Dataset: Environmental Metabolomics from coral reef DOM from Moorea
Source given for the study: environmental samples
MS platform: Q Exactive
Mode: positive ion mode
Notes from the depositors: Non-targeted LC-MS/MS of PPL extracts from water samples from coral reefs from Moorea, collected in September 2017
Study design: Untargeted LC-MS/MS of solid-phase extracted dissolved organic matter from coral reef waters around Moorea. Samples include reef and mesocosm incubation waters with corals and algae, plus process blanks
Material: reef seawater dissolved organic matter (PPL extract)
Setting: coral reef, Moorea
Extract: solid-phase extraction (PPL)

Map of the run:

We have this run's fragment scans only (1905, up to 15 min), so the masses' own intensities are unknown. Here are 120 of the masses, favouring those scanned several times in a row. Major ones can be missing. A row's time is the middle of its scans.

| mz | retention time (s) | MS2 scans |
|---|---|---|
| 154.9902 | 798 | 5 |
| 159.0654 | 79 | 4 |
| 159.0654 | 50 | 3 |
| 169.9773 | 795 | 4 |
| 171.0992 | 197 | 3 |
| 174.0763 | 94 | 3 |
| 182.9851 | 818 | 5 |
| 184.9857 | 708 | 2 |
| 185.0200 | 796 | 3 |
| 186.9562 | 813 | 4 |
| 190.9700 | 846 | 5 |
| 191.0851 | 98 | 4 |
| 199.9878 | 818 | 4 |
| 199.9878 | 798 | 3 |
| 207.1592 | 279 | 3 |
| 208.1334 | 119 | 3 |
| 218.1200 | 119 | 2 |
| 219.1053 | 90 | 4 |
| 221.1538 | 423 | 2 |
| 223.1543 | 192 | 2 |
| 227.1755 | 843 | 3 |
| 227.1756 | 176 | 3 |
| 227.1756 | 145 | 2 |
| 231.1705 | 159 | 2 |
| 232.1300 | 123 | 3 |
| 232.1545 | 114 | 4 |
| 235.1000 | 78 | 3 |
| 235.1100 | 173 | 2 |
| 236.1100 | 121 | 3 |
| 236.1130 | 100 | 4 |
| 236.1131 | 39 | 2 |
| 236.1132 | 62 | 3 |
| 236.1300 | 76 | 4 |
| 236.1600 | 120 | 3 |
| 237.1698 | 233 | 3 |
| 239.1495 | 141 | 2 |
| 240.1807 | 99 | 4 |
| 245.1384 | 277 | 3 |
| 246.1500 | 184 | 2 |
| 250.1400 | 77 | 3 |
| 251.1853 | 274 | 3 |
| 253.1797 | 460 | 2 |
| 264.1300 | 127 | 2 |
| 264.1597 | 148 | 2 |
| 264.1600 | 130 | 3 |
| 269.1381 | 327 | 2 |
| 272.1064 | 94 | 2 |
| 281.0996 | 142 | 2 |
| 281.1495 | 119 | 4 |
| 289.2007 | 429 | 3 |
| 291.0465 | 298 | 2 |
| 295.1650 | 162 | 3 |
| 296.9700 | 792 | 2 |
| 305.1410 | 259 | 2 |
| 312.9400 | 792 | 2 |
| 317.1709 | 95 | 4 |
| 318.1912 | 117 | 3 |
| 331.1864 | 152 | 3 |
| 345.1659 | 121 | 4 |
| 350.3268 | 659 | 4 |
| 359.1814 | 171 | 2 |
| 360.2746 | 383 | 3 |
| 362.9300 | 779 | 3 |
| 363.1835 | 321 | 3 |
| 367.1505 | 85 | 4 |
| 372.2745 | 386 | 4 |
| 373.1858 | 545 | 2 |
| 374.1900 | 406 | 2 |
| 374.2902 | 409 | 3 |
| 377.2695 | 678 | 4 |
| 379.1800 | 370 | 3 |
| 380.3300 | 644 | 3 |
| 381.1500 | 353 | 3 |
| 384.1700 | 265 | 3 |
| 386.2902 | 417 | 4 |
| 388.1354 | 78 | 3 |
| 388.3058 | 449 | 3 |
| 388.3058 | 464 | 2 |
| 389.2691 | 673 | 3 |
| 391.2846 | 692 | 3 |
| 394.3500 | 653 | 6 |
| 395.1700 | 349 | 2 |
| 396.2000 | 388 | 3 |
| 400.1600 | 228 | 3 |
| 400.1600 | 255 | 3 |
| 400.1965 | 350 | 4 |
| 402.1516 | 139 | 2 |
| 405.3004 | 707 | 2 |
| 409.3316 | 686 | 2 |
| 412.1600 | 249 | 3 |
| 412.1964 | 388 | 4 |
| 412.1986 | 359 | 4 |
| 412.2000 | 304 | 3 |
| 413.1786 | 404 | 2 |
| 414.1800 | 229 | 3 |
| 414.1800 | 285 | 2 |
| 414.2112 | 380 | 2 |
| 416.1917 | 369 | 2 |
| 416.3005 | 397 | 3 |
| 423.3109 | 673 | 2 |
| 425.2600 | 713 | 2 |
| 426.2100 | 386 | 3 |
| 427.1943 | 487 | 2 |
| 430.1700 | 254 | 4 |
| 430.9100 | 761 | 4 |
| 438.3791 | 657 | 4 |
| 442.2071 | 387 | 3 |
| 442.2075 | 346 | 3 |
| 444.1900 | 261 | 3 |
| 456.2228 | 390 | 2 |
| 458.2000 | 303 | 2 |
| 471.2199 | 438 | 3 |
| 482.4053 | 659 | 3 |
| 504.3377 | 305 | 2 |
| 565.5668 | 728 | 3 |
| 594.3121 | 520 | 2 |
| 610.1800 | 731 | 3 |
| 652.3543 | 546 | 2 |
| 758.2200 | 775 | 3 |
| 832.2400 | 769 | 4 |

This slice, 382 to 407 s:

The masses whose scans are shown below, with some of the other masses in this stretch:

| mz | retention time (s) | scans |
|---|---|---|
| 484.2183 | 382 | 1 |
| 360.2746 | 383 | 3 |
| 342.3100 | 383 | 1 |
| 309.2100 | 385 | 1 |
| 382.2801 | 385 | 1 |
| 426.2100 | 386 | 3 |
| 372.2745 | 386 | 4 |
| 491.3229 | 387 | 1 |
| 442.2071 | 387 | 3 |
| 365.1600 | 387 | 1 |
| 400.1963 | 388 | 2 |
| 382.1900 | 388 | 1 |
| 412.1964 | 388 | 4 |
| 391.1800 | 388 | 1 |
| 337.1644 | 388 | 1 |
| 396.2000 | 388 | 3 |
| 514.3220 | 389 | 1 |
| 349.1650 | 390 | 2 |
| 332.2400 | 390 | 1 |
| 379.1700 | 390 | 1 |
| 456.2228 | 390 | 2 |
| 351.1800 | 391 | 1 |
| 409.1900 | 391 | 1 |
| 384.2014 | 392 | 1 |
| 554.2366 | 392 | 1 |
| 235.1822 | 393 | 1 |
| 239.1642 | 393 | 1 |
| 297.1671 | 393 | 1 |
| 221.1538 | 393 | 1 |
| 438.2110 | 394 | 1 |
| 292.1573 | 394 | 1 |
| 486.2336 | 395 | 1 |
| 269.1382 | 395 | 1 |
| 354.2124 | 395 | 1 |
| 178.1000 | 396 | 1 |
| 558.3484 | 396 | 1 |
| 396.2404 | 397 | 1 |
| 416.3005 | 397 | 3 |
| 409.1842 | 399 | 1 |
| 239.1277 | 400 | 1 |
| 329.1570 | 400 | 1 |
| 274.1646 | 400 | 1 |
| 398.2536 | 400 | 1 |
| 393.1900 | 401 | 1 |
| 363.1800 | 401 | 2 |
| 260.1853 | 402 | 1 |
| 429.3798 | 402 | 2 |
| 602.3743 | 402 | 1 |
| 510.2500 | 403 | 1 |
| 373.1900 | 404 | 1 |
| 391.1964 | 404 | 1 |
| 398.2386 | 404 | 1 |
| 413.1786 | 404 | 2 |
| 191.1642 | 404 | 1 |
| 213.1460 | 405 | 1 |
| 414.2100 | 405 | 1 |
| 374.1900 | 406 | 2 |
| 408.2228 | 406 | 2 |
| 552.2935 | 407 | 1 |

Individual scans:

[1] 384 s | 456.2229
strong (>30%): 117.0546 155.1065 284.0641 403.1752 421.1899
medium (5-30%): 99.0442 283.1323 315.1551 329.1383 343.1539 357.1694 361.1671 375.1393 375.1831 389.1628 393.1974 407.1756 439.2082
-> The ion is C22H34NO9+. A better scan would help confirm this.

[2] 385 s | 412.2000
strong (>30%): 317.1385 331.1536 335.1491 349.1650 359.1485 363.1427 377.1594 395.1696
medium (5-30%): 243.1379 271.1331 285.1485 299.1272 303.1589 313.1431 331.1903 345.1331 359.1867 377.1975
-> Not annotated.

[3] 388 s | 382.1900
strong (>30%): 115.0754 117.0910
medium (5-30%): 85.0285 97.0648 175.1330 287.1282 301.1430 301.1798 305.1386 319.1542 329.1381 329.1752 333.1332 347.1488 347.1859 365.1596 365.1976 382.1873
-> Likely metal adduct ion.

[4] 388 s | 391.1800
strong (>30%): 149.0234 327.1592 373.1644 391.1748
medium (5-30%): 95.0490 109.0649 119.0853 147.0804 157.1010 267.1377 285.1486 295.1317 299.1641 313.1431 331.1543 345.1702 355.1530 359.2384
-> Reads as calcium adduct ion (CaC17H34NO4Cl+).

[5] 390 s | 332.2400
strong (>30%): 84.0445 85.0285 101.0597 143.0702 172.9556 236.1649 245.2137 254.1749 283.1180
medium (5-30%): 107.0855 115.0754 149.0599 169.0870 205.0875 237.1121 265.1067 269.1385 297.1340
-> Small ions: 115.0754 C6H11O2+, 107.0855 C8H11+, 101.0597 C5H9O2+, 85.0285 C4H5O2+, 84.0445 C4H6NO+.

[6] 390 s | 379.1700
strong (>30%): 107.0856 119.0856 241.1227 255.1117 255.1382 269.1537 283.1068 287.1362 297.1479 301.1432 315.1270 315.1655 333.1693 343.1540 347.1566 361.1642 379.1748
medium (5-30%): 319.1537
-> Reads as calcium adduct ion (CaC15H33NO5S+).

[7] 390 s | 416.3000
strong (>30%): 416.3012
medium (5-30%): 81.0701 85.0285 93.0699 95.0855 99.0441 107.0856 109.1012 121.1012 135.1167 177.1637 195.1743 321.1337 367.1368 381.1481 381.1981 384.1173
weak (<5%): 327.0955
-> Level 3: CAR 15:1;O2 | C22H41NO6 | [M+H]+.
Peaks:
416.3012: C22H42NO6+ precursor
195.1743: C13H23O+
177.1637: C13H21+
135.1167: C10H15+
121.1012: C9H13+
109.1012: C8H13+
107.0856: C8H11+
99.0441: C5H7O2+
95.0855: C7H11+
93.0699: C7H9+
85.0285: C4H5O2+
81.0701: C6H9+

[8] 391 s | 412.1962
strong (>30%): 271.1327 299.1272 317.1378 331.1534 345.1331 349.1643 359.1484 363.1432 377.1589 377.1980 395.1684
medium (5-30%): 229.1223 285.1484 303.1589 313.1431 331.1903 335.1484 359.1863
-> C20H30NO8+; most likely C20H26O8 as [M+NH4]+. No structure assigned. A better scan would help confirm this.
Peaks:
377.1589: C20H25O7+ (loss of H2O + NH3)
363.1432: C19H23O7+
359.1484: C20H23O6+ (loss of 2 H2O + NH3)
349.1643: C19H25O6+ (loss of CH5NO2)
345.1331: C19H21O6+
335.1484: C18H23O6+ (loss of C2H7NO2)
331.1534: C19H23O5+
317.1378: C18H21O5+
313.1431: C19H21O4+
303.1589: C18H23O4+
299.1272: C18H19O4+
285.1484: C18H21O3+
271.1327: C17H19O3+
229.1223: C15H17O2+
Structure candidates for C20H26O8 [M+NH4]+, most likely first:
C=C1CC2OC(=O)C(C)C2C(CC(=O)O)(C(=O)OC)C1CCC(C)=CC(=O)O, p=0.22
Penicichrysogene A, C=C1CC2OC(=O)C(C)C2C(CC(=O)O)(C(=O)O)C1CCC(C)=CC(=O)OC, p=0.07
CC=C1C(=O)OC2(C)CC3OC(=O)C(COC)C34OC12CCC(C)(O)CC4=O, p=0.05
C=C(C)C1CC(O)=C2C(=O)OC(C)(CC(=O)OC)CC3OC(=O)C(C2C1)C3O, p=0.04
not listed, p=0.62

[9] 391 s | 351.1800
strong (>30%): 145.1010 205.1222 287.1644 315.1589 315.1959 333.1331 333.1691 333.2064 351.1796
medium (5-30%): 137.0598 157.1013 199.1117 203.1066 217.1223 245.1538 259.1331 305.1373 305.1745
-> C19H27O6+; most likely C19H26O6 as [M+H]+. No structure assigned.
Peaks:
351.1796: C19H27O6+ precursor
333.1691: C19H25O5+ (loss of H2O)
315.1589: C19H23O4+ (loss of 2 H2O)
305.1745: C18H25O4+ (loss of CH2O2)
287.1644: C18H23O3+ (loss of CH2O2 + H2O)
259.1331: C16H19O3+ (loss of C3H8O3)
245.1538: C16H21O2+
217.1223: C14H17O2+
205.1222: C13H17O2+
203.1066: C13H15O2+
199.1117: C14H15O+
157.1013: C12H13+
145.1010: C11H13+
137.0598: C8H9O2+
Structure candidates for C19H26O6 [M+H]+, most likely first:
Paecilomycine A, C=C1CC2OC(=O)C(C)C2C(C)(CC(=O)O)C1CCC(C)=CC(=O)O, p=0.06
eurycomalide A, CC1CC(O)C(O)C2(C)C1=CC(=O)C1(C)C3C(=O)OC(C3C)C(O)C21, p=0.05
CC(C)C1=C2CC3OC(=O)C4(C)CC(O)C(O)C(C)(C2CC(=O)O1)C34, p=0.04
not listed, p=0.85

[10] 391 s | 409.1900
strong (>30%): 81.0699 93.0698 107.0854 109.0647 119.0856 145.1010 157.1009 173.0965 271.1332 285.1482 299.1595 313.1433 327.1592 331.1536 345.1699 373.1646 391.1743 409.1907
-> Reads as calcium adduct ion (CaC17H36NO5Cl+). A better scan would help confirm this.

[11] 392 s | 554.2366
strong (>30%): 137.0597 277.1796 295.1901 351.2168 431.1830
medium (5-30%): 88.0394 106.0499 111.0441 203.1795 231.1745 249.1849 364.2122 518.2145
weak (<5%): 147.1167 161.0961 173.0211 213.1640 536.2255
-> Ranked ion formulas (unconfirmed): C23H41NO12P+ 0.76; C28H37NNaO9+ 0.21. If right, neutral C23H40NO12P, [M+H]+. Under C23H41NO12P+: fragments: 536.2255 C23H39NO11P+, 518.2145 C23H37NO10P+, 431.1830 C20H32O8P+, 364.2122 C20H30NO5+, 351.2168 C20H31O5+, 295.1901 C17H27O4+, 277.1796 C17H25O3+, 249.1849 C16H25O2+, 231.1745 C16H23O+, 213.1640 C16H21+, 203.1795 C15H23+, 173.0211 C3H10O6P+, 161.0961 C11H13O+, 147.1167 C11H15+, 137.0597 C8H9O2+, 111.0441 C6H7O2+, 106.0499 C3H8NO3+, 88.0394 C3H6NO2+.

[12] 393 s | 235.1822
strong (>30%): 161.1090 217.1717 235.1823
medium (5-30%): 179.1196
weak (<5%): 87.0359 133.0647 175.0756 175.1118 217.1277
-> C12H28O2P+; most likely C12H27O2P as [M+H]+. No structure assigned.
Peaks:
235.1823: C12H28O2P+ precursor
179.1196: C8H20O2P+ (loss of C4H8)

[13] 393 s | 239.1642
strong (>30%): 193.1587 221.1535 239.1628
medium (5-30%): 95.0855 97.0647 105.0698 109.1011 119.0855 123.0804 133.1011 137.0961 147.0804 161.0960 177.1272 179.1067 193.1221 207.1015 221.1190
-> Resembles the [M+H-H2O]+ spectrum of 5-hydroxyculmorin (CC1(C)C(O)CCC2(C)C3C(O)CC2(C)C(O)C31, m/z 237.1849); the precursor differs by +O -CH2. Ion formula C14H23O3+. The formula is firmer than the structure.
Peaks:
239.1628: C14H23O3+ precursor
221.1535: C14H21O2+ (loss of H2O)
193.1587: C13H21O+ (loss of CH2O2)
179.1067: C11H15O2+ (loss of C3H8O)
177.1272: C12H17O+ (loss of C2H6O2)
161.0960: C11H13O+
137.0961: C9H13O+
133.1011: C10H13+
123.0804: C8H11O+
119.0855: C9H11+
109.1011: C8H13+
105.0698: C8H9+
97.0647: C6H9O+
95.0855: C7H11+

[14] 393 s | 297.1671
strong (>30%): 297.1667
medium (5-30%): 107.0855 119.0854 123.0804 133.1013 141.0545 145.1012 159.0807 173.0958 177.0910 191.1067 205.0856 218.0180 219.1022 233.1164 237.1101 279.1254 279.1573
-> C14H26NaO5+; most likely C14H26O5 as [M+Na]+. No structure assigned. Another ion of the same compound would help confirm this.
Peaks:
297.1667: C14H26NaO5+ precursor
279.1573: C14H24NaO4+ (loss of H2O)
237.1101: C11H18NaO4+ (loss of C3H8O)
191.1067: C12H15O2+
177.0910: C11H13O2+
173.0958: C12H13O+
159.0807: C11H11O+
145.1012: C11H13+
141.0545: C7H9O3+
133.1013: C10H13+
123.0804: C8H11O+
119.0854: C9H11+
107.0855: C8H11+

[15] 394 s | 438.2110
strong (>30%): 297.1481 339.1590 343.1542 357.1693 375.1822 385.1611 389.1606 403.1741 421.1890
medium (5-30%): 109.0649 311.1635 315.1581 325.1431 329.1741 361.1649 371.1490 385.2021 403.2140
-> C22H32NO8+; most likely C22H28O8 as [M+NH4]+. No structure assigned.
Peaks:
403.1741: C22H27O7+ (loss of H2O + NH3)
389.1606: C21H25O7+
371.1490: C21H23O6+
361.1649: C20H25O6+ (loss of C2H7NO2)
357.1693: C21H25O5+
343.1542: C20H23O5+
339.1590: C21H23O4+
329.1741: C20H25O4+
325.1431: C20H21O4+
311.1635: C20H23O3+
297.1481: C19H21O3+
109.0649: C7H9O+

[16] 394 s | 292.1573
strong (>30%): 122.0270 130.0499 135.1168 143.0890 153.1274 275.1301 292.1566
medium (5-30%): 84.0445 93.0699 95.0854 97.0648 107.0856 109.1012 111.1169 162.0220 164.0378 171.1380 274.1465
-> C13H26NO4S+; most likely C13H25NO4S as [M+H]+. No structure assigned.
Peaks:
292.1566: C13H26NO4S+ precursor
274.1465: C13H24NO3S+ (loss of H2O)
171.1380: C10H19O2+
164.0378: C5H10NO3S+
162.0220: C5H8NO3S+
153.1274: C10H17O+
143.0890: C8H15S+
135.1168: C10H15+
130.0499: C5H8NO3+
122.0270: C3H8NO2S+
111.1169: C8H15+
109.1012: C8H13+
107.0856: C8H11+
97.0648: C6H9O+
95.0854: C7H11+
93.0699: C7H9+
84.0445: C4H6NO+

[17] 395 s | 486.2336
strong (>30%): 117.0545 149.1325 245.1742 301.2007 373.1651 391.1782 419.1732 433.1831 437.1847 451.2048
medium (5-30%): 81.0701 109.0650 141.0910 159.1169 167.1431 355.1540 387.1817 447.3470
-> Tentative composition C23H36NO10+.
Peaks:
373.1651: C21H25O6+
355.1540: C21H23O5+
301.2007: C16H29O5+
245.1742: C13H25O4+
167.1431: C11H19O+
159.1169: C12H15+
149.1325: C11H17+
141.0910: C8H13O2+
117.0545: C5H9O3+
109.0650: C7H9O+
81.0701: C6H9+

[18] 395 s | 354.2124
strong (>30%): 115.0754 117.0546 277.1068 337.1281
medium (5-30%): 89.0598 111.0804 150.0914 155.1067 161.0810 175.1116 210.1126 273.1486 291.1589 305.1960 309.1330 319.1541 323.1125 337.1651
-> The ion is C15H32NO8+. Much of the strong signal is not assigned to this ion.

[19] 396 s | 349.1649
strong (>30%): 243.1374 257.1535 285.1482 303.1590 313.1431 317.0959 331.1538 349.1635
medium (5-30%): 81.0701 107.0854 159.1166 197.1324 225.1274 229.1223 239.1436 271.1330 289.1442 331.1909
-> C19H25O6+; most likely C19H24O6 as [M+H]+. No structure assigned.
Peaks:
349.1635: C19H25O6+ precursor
331.1538: C19H23O5+ (loss of H2O)
313.1431: C19H21O4+ (loss of 2 H2O)
303.1590: C18H23O4+ (loss of CH2O2)
289.1442: C17H21O4+ (loss of C2H4O2)
285.1482: C18H21O3+ (loss of CH2O2 + H2O)
271.1330: C17H19O3+ (loss of C2H6O3)
257.1535: C17H21O2+ (loss of C2H4O4)
243.1374: C16H19O2+
239.1436: C17H19O+
229.1223: C15H17O2+
225.1274: C16H17O+
197.1324: C15H17+
159.1166: C12H15+
107.0854: C8H11+
81.0701: C6H9+

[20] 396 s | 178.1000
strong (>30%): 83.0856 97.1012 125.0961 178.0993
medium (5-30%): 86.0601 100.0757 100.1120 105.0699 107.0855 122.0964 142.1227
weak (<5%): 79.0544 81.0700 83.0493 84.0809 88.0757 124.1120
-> Tentatively 8-chlorooctanamide, NC(=O)CCCCCCCCl (C8H16ClNO, [M+H]+). Likely class: Fatty Acyls.
Peaks:
178.0993: C8H17ClNO+ precursor
142.1227: C8H16NO+ (loss of HCl)
100.1120: C6H14N+ (loss of C2H3ClO)
100.0757: C5H10NO+ (loss of C3H7Cl)
97.1012: C7H13+ (loss of CH4ClNO)
86.0601: C4H8NO+ (loss of C4H9Cl)
83.0856: C6H11+ (loss of C2H6ClNO)
81.0700: C6H9+
79.0544: C6H7+
Structure candidates for C8H16ClNO [M+H]+, most likely first:
8-chlorooctanamide, NC(=O)CCCCCCCCl, p=0.64
not listed, p=0.36

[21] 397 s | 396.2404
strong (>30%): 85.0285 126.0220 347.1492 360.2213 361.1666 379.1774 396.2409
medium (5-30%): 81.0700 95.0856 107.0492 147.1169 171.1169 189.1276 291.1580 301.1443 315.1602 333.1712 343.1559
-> Small ions: 171.1169 C13H15+, 147.1169 C11H15+, 107.0492 C7H7O+, 95.0856 C7H11+, 85.0285 C4H5O2+, 81.0700 C6H9+.

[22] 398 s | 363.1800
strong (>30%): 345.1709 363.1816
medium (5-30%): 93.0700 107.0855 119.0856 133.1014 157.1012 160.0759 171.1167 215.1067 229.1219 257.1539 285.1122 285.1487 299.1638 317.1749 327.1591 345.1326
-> C20H27O6+; most likely C20H26O6 as [M+H]+. No structure assigned.
Peaks:
363.1816: C20H27O6+ precursor
327.1591: C20H23O4+ (loss of 2 H2O)
317.1749: C19H25O4+ (loss of CH2O2)
299.1638: C19H23O3+ (loss of CH2O2 + H2O)
285.1487: C18H21O3+ (loss of C2H6O3)
285.1122: C17H17O4+
257.1539: C17H21O2+
229.1219: C15H17O2+
215.1067: C14H15O2+
171.1167: C13H15+
157.1012: C12H13+
133.1014: C10H13+
119.0856: C9H11+
107.0855: C8H11+
93.0700: C7H9+
Structure candidates for C20H26O6 [M+H]+, most likely first:
Nodosin, C=C1C(=O)C23CC1CC(O)C2C12COC(O)C1C(C)(C)CCC2OC3=O, p=0.20
CC1CC2OC(=O)C3(C)C(=O)CCC(C)(C23)C12CCC1(COC(=O)C1)O2, p=0.04
not listed, p=0.76

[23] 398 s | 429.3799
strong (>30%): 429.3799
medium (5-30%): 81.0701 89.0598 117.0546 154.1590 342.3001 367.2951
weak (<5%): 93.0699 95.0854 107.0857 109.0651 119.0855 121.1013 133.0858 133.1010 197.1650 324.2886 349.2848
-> Small ions: 154.1590 C10H20N+, 133.1010 C10H13+, 133.0858 C6H13O3+, 121.1013 C9H13+, 119.0855 C9H11+, 117.0546 C5H9O3+, 109.0651 C7H9O+, 107.0857 C8H11+, 95.0854 C7H11+, 93.0699 C7H9+, 89.0598 C4H9O2+, 81.0701 C6H9+.

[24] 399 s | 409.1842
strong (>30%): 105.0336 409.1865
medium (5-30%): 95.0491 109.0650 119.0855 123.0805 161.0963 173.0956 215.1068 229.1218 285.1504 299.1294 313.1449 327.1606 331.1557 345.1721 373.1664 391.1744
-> C21H29O8+; most likely C21H28O8 as [M+H]+. No structure assigned. A better scan would help confirm this.
Peaks:
409.1865: C21H29O8+ precursor
391.1744: C21H27O7+ (loss of H2O)
229.1218: C15H17O2+
215.1068: C14H15O2+
173.0956: C12H13O+
161.0963: C11H13O+
123.0805: C8H11O+
119.0855: C9H11+
109.0650: C7H9O+
105.0336: C7H5O+
95.0491: C6H7O+

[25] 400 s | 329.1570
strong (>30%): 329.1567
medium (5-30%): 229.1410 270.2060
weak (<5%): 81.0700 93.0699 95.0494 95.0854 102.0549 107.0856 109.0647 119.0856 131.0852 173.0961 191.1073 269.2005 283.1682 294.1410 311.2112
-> The ion is C14H26NaO7+. Another ion of the same compound would help confirm this.
Peaks:
329.1567: C14H26NaO7+ precursor
229.1410: C10H22NaO4+
191.1073: C12H15O2+
173.0961: C12H13O+
131.0852: C10H11+
119.0856: C9H11+
109.0647: C7H9O+
107.0856: C8H11+
95.0854: C7H11+
95.0494: C6H7O+
93.0699: C7H9+
81.0700: C6H9+

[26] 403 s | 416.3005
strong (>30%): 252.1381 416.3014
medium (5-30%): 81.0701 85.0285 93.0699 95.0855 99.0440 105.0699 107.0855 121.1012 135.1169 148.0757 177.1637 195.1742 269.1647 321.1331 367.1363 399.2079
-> Tentative composition C22H42NO6+. A better scan would help confirm this.

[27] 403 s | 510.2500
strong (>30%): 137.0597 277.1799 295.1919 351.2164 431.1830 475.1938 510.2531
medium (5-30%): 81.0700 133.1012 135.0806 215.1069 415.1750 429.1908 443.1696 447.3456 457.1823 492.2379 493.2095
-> Small ions: 137.0597 C8H9O2+, 135.0806 C9H11O+, 133.1012 C10H13+, 81.0700 C6H9+. Ranked ion formulas (unconfirmed): C29H36NO7+ 0.31.

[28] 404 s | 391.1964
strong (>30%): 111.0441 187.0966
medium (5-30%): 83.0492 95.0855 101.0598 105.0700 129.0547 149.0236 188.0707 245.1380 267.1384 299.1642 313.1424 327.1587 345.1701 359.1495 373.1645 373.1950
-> The ion is C18H31O9+. Another ion of the same compound would help confirm this.
Peaks:
245.1380: C12H21O5+
187.0966: C9H15O4+
149.0236: C8H5O3+
129.0547: C6H9O3+
111.0441: C6H7O2+
105.0700: C8H9+
101.0598: C5H9O2+
95.0855: C7H11+
83.0492: C5H7O+

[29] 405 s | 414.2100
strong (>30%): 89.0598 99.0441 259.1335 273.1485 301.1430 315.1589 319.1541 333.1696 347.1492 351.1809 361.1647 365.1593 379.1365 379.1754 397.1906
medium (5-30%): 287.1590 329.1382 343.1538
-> Tentative composition C18H33NNaO8+. Another ion of the same compound would help confirm this.

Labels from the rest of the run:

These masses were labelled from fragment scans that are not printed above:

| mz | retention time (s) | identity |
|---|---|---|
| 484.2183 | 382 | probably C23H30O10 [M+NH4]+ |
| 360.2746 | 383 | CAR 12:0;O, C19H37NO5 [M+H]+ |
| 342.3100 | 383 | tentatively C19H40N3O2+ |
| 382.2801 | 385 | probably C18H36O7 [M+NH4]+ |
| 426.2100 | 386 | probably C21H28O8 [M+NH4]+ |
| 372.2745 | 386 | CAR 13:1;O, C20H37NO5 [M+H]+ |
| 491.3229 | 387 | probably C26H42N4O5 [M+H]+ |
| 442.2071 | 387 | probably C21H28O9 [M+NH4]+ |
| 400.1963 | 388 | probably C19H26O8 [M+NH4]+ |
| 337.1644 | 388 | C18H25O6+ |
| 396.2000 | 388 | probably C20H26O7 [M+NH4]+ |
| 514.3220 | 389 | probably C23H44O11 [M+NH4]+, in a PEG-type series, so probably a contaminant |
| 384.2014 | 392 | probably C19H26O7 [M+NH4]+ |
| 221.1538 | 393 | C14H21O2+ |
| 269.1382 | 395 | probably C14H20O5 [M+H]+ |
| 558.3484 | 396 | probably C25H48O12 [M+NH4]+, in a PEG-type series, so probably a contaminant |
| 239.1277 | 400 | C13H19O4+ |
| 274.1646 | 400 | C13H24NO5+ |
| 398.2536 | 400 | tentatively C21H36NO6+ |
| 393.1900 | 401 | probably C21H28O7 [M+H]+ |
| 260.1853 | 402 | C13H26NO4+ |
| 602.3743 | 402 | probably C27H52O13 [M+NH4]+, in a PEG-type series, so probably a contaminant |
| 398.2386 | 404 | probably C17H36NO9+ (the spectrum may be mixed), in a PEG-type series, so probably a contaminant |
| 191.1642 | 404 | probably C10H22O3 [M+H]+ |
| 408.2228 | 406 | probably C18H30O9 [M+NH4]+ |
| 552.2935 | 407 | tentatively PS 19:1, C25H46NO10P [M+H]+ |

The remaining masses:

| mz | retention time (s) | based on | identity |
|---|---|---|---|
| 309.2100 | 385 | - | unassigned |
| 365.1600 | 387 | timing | probably [M+H-H2O]+ of the molecule that gives 400.1963 (C19H26O8) |
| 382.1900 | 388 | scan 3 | probably a metal adduct ion |
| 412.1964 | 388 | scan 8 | probably C20H26O8 [M+NH4]+ |
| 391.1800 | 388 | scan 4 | probably a calcium adduct ion |
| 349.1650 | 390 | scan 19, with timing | probably [M+H-H2O]+ of the molecule that gives 384.2014 (C19H26O7) |
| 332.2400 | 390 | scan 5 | unassigned |
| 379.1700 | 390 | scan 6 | probably a calcium adduct ion |
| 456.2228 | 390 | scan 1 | probably C22H34NO9+ |
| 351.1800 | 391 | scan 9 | probably C19H26O6 [M+H]+ |
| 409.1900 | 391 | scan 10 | probably a calcium adduct ion |
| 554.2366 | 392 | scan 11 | unassigned |
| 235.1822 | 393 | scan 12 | probably C12H27O2P [M+H]+ |
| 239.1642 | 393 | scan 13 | C14H23O3+ |
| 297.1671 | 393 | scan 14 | probably C14H26O5 [M+Na]+ |
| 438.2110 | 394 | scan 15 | probably C22H28O8 [M+NH4]+ |
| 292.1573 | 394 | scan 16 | probably C13H25NO4S [M+H]+ |
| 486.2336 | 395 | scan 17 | tentatively C23H36NO10+ |
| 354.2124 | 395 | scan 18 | probably C15H32NO8+ (the spectrum may be mixed), in a PEG-type series, so probably a contaminant |
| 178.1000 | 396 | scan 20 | tentatively 8-chlorooctanamide, C8H16ClNO [M+H]+ |
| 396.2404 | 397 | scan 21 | unassigned |
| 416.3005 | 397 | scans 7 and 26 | CAR 15:1;O2, C22H41NO6 [M+H]+ |
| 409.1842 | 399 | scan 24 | probably C21H28O8 [M+H]+ |
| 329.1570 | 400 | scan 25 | probably C14H26NaO7+ |
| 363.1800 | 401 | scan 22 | probably C20H26O6 [M+H]+ |
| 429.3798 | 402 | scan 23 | unassigned |
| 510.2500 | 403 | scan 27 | unassigned |
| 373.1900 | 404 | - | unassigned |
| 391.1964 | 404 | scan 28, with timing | probably [M+H]+ of the molecule that gives 408.2228 (C18H30O9) |
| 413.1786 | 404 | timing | probably [M+Na]+ of the molecule that gives 408.2228 (C18H30O9) |
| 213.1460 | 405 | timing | probably [M+Na]+ of the molecule that gives 191.1642 (C10H22O3) |
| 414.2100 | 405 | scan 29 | tentatively C18H33NNaO8+ |
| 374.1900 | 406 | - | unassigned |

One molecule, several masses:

- At 388 s, 2 masses probably come from one molecule, C19H26O8: 400.1963 [M+NH4]+ and 365.1600 [M+H-H2O]+.
- At 392 s, 2 masses probably come from one molecule, C19H26O7: 384.2014 [M+NH4]+ and 349.1650 [M+H-H2O]+.
- At 404 s, 2 masses probably come from one molecule, C10H22O3: 191.1642 [M+H]+ and 213.1460 [M+Na]+.
- At 406 s, 3 masses probably come from one molecule, C18H30O9: 408.2228 [M+NH4]+, 391.1964 [M+H]+ and 413.1786 [M+Na]+.